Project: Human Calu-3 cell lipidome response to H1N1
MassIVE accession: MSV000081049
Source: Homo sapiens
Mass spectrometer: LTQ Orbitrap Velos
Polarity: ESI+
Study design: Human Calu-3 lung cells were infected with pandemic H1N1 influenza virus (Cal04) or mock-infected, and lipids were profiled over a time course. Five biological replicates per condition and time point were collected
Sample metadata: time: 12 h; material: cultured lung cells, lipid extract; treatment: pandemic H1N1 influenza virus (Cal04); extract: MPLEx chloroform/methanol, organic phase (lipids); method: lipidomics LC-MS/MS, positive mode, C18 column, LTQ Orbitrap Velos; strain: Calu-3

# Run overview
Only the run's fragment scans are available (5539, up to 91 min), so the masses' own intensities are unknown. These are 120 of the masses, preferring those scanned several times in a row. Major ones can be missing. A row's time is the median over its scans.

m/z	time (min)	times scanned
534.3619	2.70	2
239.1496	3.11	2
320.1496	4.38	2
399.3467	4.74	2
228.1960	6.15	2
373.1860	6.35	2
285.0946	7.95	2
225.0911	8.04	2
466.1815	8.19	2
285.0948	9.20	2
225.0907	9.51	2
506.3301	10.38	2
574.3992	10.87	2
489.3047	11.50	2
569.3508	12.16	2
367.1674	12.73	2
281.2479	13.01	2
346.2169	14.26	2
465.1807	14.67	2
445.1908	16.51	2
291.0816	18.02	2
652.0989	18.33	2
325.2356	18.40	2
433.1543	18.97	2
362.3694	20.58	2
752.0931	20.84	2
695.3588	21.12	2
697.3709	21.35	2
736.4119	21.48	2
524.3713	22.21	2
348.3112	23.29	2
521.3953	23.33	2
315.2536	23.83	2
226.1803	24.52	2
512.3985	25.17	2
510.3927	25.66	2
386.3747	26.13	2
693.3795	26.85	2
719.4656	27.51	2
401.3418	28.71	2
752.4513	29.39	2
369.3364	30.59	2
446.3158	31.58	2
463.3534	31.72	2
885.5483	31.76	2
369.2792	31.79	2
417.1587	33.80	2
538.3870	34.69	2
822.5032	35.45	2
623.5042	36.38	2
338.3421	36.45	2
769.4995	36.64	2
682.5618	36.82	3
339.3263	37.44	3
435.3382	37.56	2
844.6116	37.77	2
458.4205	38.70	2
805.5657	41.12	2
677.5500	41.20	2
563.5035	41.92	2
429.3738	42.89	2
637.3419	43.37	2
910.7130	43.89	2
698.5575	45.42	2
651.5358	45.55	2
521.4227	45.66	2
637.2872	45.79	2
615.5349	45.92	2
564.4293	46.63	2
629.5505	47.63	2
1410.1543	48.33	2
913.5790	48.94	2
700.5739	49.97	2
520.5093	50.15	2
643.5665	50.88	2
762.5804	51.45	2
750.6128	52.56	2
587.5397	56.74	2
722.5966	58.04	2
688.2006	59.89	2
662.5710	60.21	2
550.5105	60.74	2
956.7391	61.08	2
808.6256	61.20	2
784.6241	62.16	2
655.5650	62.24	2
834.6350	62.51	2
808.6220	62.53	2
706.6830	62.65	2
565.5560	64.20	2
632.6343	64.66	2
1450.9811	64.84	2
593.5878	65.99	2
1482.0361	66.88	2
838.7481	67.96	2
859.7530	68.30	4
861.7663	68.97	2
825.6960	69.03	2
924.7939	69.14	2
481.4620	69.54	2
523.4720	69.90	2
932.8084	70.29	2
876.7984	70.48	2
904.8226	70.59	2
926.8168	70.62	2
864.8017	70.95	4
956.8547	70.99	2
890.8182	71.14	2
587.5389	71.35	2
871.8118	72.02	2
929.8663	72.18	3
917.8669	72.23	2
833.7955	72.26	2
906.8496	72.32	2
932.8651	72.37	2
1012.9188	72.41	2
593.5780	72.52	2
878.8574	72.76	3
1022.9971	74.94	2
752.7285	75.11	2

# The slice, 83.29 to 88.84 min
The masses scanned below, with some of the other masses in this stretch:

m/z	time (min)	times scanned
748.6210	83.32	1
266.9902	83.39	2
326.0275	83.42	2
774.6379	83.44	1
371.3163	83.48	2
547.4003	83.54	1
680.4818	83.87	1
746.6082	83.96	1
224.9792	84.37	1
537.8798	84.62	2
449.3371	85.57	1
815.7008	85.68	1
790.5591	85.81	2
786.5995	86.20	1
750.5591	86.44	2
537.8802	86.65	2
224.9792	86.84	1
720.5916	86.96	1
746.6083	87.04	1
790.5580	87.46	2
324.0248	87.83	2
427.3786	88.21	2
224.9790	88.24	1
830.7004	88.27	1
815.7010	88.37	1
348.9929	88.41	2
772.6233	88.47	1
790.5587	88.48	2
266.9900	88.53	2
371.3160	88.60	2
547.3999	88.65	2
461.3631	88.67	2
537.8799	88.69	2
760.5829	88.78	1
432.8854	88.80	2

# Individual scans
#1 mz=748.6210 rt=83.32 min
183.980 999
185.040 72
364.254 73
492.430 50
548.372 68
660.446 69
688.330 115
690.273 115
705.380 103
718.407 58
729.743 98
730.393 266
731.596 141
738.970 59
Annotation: Ion formula probably C42H87NO7P+.

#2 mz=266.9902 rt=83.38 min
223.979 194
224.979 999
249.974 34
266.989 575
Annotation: Likely inorganic or metal-containing ion.

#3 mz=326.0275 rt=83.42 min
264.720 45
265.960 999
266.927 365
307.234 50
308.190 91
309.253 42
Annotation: Likely inorganic or metal-containing ion. This scan alone may not settle the call.

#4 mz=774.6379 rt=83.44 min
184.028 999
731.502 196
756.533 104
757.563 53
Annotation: Ion formula probably C44H89NO7P+.
Annotated peaks: m/z 184.028 C8H9O3P+•

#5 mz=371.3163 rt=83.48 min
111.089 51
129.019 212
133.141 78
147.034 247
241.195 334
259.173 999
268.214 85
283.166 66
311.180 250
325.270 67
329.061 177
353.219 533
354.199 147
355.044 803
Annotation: Composition C22H43O4+; not identified further. This scan alone may not settle the call. Some main peaks are unassigned, so the spectrum may be mixed.

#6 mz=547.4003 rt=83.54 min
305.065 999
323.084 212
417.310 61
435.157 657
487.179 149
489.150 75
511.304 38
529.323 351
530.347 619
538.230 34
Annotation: Composition C33H55O6+; not identified further. This scan alone may not settle the call. Some main peaks are unassigned, so the spectrum may be mixed.

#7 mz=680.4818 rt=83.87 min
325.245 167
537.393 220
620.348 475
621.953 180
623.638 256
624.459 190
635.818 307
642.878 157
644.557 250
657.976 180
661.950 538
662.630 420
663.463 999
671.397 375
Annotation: Ion formula probably C42H67NO4P+. This ion alone may not settle the call.

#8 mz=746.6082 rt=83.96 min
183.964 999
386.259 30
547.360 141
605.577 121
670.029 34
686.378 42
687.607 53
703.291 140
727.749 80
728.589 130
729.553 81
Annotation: Ion formula probably C42H85NO7P+. Likely class: Glycerophospholipids.
Annotated peaks: m/z 183.964 C2H3NO7P+ | m/z 687.607 C41H84O5P+ (loss of CHNO2)

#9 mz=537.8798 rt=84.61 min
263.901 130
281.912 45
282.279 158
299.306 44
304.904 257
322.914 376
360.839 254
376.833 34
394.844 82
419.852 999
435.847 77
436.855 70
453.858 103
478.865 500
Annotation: Likely inorganic or metal-containing ion.

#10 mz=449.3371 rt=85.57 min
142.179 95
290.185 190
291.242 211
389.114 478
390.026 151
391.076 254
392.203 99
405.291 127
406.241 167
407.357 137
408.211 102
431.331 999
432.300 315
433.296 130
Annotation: Ion formula probably C26H45N2O4+.

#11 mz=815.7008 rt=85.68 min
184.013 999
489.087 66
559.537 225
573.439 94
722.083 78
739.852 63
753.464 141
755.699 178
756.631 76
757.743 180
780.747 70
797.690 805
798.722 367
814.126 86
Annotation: Ion formula probably C47H96N2O6P+.
Annotated peaks: m/z 573.439 C31H62N2O5P+ | m/z 797.690 C47H94N2O5P+ (loss of H2O)

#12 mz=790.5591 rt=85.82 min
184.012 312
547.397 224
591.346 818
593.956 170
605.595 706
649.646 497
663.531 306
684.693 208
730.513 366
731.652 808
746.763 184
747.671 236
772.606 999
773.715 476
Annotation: Ion formula probably C42H81NO10P+. This scan alone may not settle the call.

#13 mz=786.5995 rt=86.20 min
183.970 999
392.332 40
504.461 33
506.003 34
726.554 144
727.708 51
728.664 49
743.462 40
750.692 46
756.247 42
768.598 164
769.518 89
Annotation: Ion formula probably C44H85NO8P+. This scan alone may not settle the call.

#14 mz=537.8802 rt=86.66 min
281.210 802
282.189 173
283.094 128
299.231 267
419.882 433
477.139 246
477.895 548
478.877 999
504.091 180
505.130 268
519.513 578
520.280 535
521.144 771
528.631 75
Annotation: Likely inorganic or metal-containing ion. This scan alone may not settle the call.

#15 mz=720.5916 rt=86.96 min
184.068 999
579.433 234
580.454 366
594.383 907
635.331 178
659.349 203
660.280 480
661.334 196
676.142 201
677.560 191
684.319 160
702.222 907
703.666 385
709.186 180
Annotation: Ion formula probably C40H83NO7P+.

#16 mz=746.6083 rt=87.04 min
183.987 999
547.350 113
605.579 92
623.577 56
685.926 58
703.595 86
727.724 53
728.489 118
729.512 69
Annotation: Ion formula probably C42H85NO7P+.

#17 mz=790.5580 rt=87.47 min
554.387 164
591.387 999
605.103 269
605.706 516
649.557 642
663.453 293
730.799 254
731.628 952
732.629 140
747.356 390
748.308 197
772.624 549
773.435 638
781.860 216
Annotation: Composition C42H81NO10P+; not identified further. This scan alone may not settle the call.

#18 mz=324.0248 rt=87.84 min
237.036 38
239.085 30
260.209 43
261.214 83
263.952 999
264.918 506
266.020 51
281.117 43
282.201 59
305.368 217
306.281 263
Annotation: Likely inorganic or metal-containing ion. This scan alone may not settle the call.

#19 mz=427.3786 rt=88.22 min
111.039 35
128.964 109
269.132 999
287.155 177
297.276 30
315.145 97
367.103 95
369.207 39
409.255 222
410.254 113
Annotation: Composition C26H51O4+; not identified further. This scan alone may not settle the call. Some main peaks are unassigned, so the spectrum may be mixed.

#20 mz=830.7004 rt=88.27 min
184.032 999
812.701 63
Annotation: Ion formula probably C48H97NO7P+. This scan alone may not settle the call.

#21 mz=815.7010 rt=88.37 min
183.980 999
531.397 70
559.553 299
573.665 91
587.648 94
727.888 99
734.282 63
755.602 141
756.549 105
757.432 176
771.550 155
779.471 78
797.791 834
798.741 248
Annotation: Ion formula probably C47H96N2O6P+.

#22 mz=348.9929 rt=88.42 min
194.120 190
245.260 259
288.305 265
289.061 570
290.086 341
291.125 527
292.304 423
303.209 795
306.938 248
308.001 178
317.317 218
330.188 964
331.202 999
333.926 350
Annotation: Likely inorganic or metal-containing ion. This scan alone may not settle the call.

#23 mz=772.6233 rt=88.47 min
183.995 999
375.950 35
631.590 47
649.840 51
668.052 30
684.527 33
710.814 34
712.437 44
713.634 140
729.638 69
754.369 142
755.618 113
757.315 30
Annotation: Ion formula probably C44H87NO7P+.

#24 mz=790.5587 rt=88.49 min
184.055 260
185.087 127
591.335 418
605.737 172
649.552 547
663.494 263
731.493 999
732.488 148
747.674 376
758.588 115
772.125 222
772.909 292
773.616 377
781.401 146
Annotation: Composition C42H81NO10P+; not identified further. This scan alone may not settle the call.

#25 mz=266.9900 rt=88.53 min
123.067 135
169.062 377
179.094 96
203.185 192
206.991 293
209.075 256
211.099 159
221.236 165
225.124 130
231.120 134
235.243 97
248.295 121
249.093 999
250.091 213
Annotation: Likely inorganic or metal-containing ion. This scan alone may not settle the call.

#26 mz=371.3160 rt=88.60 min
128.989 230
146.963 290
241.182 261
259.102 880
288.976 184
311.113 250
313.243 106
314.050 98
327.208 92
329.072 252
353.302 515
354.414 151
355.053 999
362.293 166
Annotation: Composition C22H43O4+; not identified further. This scan alone may not settle the call. Some main peaks are unassigned, so the spectrum may be mixed.

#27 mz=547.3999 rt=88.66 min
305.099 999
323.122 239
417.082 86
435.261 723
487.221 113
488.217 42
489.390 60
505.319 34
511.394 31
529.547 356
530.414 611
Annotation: Composition C33H55O6+; not identified further. This scan alone may not settle the call. Some main peaks are unassigned, so the spectrum may be mixed.

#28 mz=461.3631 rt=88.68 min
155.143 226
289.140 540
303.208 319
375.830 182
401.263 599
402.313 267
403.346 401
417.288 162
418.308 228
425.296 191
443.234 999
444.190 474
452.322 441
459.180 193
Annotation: Ion formula probably C29H49O4+. This scan alone may not settle the call.

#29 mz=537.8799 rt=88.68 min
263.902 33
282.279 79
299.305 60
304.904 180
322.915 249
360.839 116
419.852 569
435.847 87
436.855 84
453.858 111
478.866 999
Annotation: Likely inorganic or metal-containing ion.

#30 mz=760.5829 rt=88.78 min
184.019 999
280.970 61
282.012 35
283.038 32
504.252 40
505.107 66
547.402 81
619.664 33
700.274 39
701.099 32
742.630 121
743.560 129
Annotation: Ion formula probably C42H83NO8P+. This scan alone may not settle the call. Some main peaks are unassigned, so the spectrum may be mixed.

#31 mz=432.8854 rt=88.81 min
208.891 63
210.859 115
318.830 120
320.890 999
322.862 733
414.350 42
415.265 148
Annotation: Likely inorganic or metal-containing ion. This scan alone may not settle the call.

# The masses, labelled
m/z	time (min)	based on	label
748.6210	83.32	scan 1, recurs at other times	tentatively C42H87NO7P+ (perhaps background, or a peak's tail)
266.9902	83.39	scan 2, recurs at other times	probably an inorganic or metal-containing ion (perhaps background, or a peak's tail)
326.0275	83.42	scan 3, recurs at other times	probably an inorganic or metal-containing ion (perhaps background, or a peak's tail)
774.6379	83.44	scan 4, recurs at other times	tentatively C44H89NO7P+ (perhaps background, or a peak's tail)
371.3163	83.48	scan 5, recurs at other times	probably C22H43O4+ (the spectrum may be mixed) (perhaps background, or a peak's tail)
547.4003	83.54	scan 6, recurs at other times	probably C33H55O6+ (the spectrum may be mixed) (perhaps background, or a peak's tail)
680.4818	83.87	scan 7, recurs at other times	tentatively C42H67NO4P+ (perhaps background, or a peak's tail)
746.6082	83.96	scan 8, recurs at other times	tentatively C42H85NO7P+ (perhaps background, or a peak's tail)
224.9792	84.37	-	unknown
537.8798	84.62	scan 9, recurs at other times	probably an inorganic or metal-containing ion (perhaps background, or a peak's tail)
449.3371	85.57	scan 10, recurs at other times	tentatively C26H45N2O4+ (perhaps background, or a peak's tail)
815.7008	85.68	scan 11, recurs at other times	tentatively C47H96N2O6P+ (perhaps background, or a peak's tail)
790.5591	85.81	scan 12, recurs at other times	tentatively C42H81NO10P+ (perhaps background, or a peak's tail)
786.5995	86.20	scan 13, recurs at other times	tentatively C44H85NO8P+ (perhaps background, or a peak's tail)
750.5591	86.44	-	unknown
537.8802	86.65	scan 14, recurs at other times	probably an inorganic or metal-containing ion (perhaps background, or a peak's tail)
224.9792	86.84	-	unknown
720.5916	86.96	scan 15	tentatively C40H83NO7P+
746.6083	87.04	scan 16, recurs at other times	tentatively C42H85NO7P+ (perhaps background, or a peak's tail)
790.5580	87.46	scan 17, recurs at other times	probably C42H81NO10P+ (perhaps background, or a peak's tail)
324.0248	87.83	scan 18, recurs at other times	probably an inorganic or metal-containing ion (perhaps background, or a peak's tail)
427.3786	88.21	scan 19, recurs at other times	probably C26H51O4+ (the spectrum may be mixed) (perhaps background, or a peak's tail)
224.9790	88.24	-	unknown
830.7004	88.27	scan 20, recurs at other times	tentatively C48H97NO7P+ (perhaps background, or a peak's tail)
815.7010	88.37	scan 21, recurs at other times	tentatively C47H96N2O6P+ (perhaps background, or a peak's tail)
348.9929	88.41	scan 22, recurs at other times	probably an inorganic or metal-containing ion (perhaps background, or a peak's tail)
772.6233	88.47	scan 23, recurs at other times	tentatively C44H87NO7P+ (perhaps background, or a peak's tail)
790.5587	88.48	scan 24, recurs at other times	probably C42H81NO10P+ (perhaps background, or a peak's tail)
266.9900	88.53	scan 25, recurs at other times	probably an inorganic or metal-containing ion (perhaps background, or a peak's tail)
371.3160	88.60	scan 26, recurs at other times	probably C22H43O4+ (the spectrum may be mixed) (perhaps background, or a peak's tail)
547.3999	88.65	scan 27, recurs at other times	probably C33H55O6+ (the spectrum may be mixed) (perhaps background, or a peak's tail)
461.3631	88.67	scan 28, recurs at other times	tentatively C29H49O4+ (perhaps background, or a peak's tail)
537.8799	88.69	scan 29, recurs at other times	probably an inorganic or metal-containing ion (perhaps background, or a peak's tail)
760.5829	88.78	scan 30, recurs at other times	tentatively C42H83NO8P+ (the spectrum may be mixed) (perhaps background, or a peak's tail)
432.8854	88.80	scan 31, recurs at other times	probably an inorganic or metal-containing ion (perhaps background, or a peak's tail)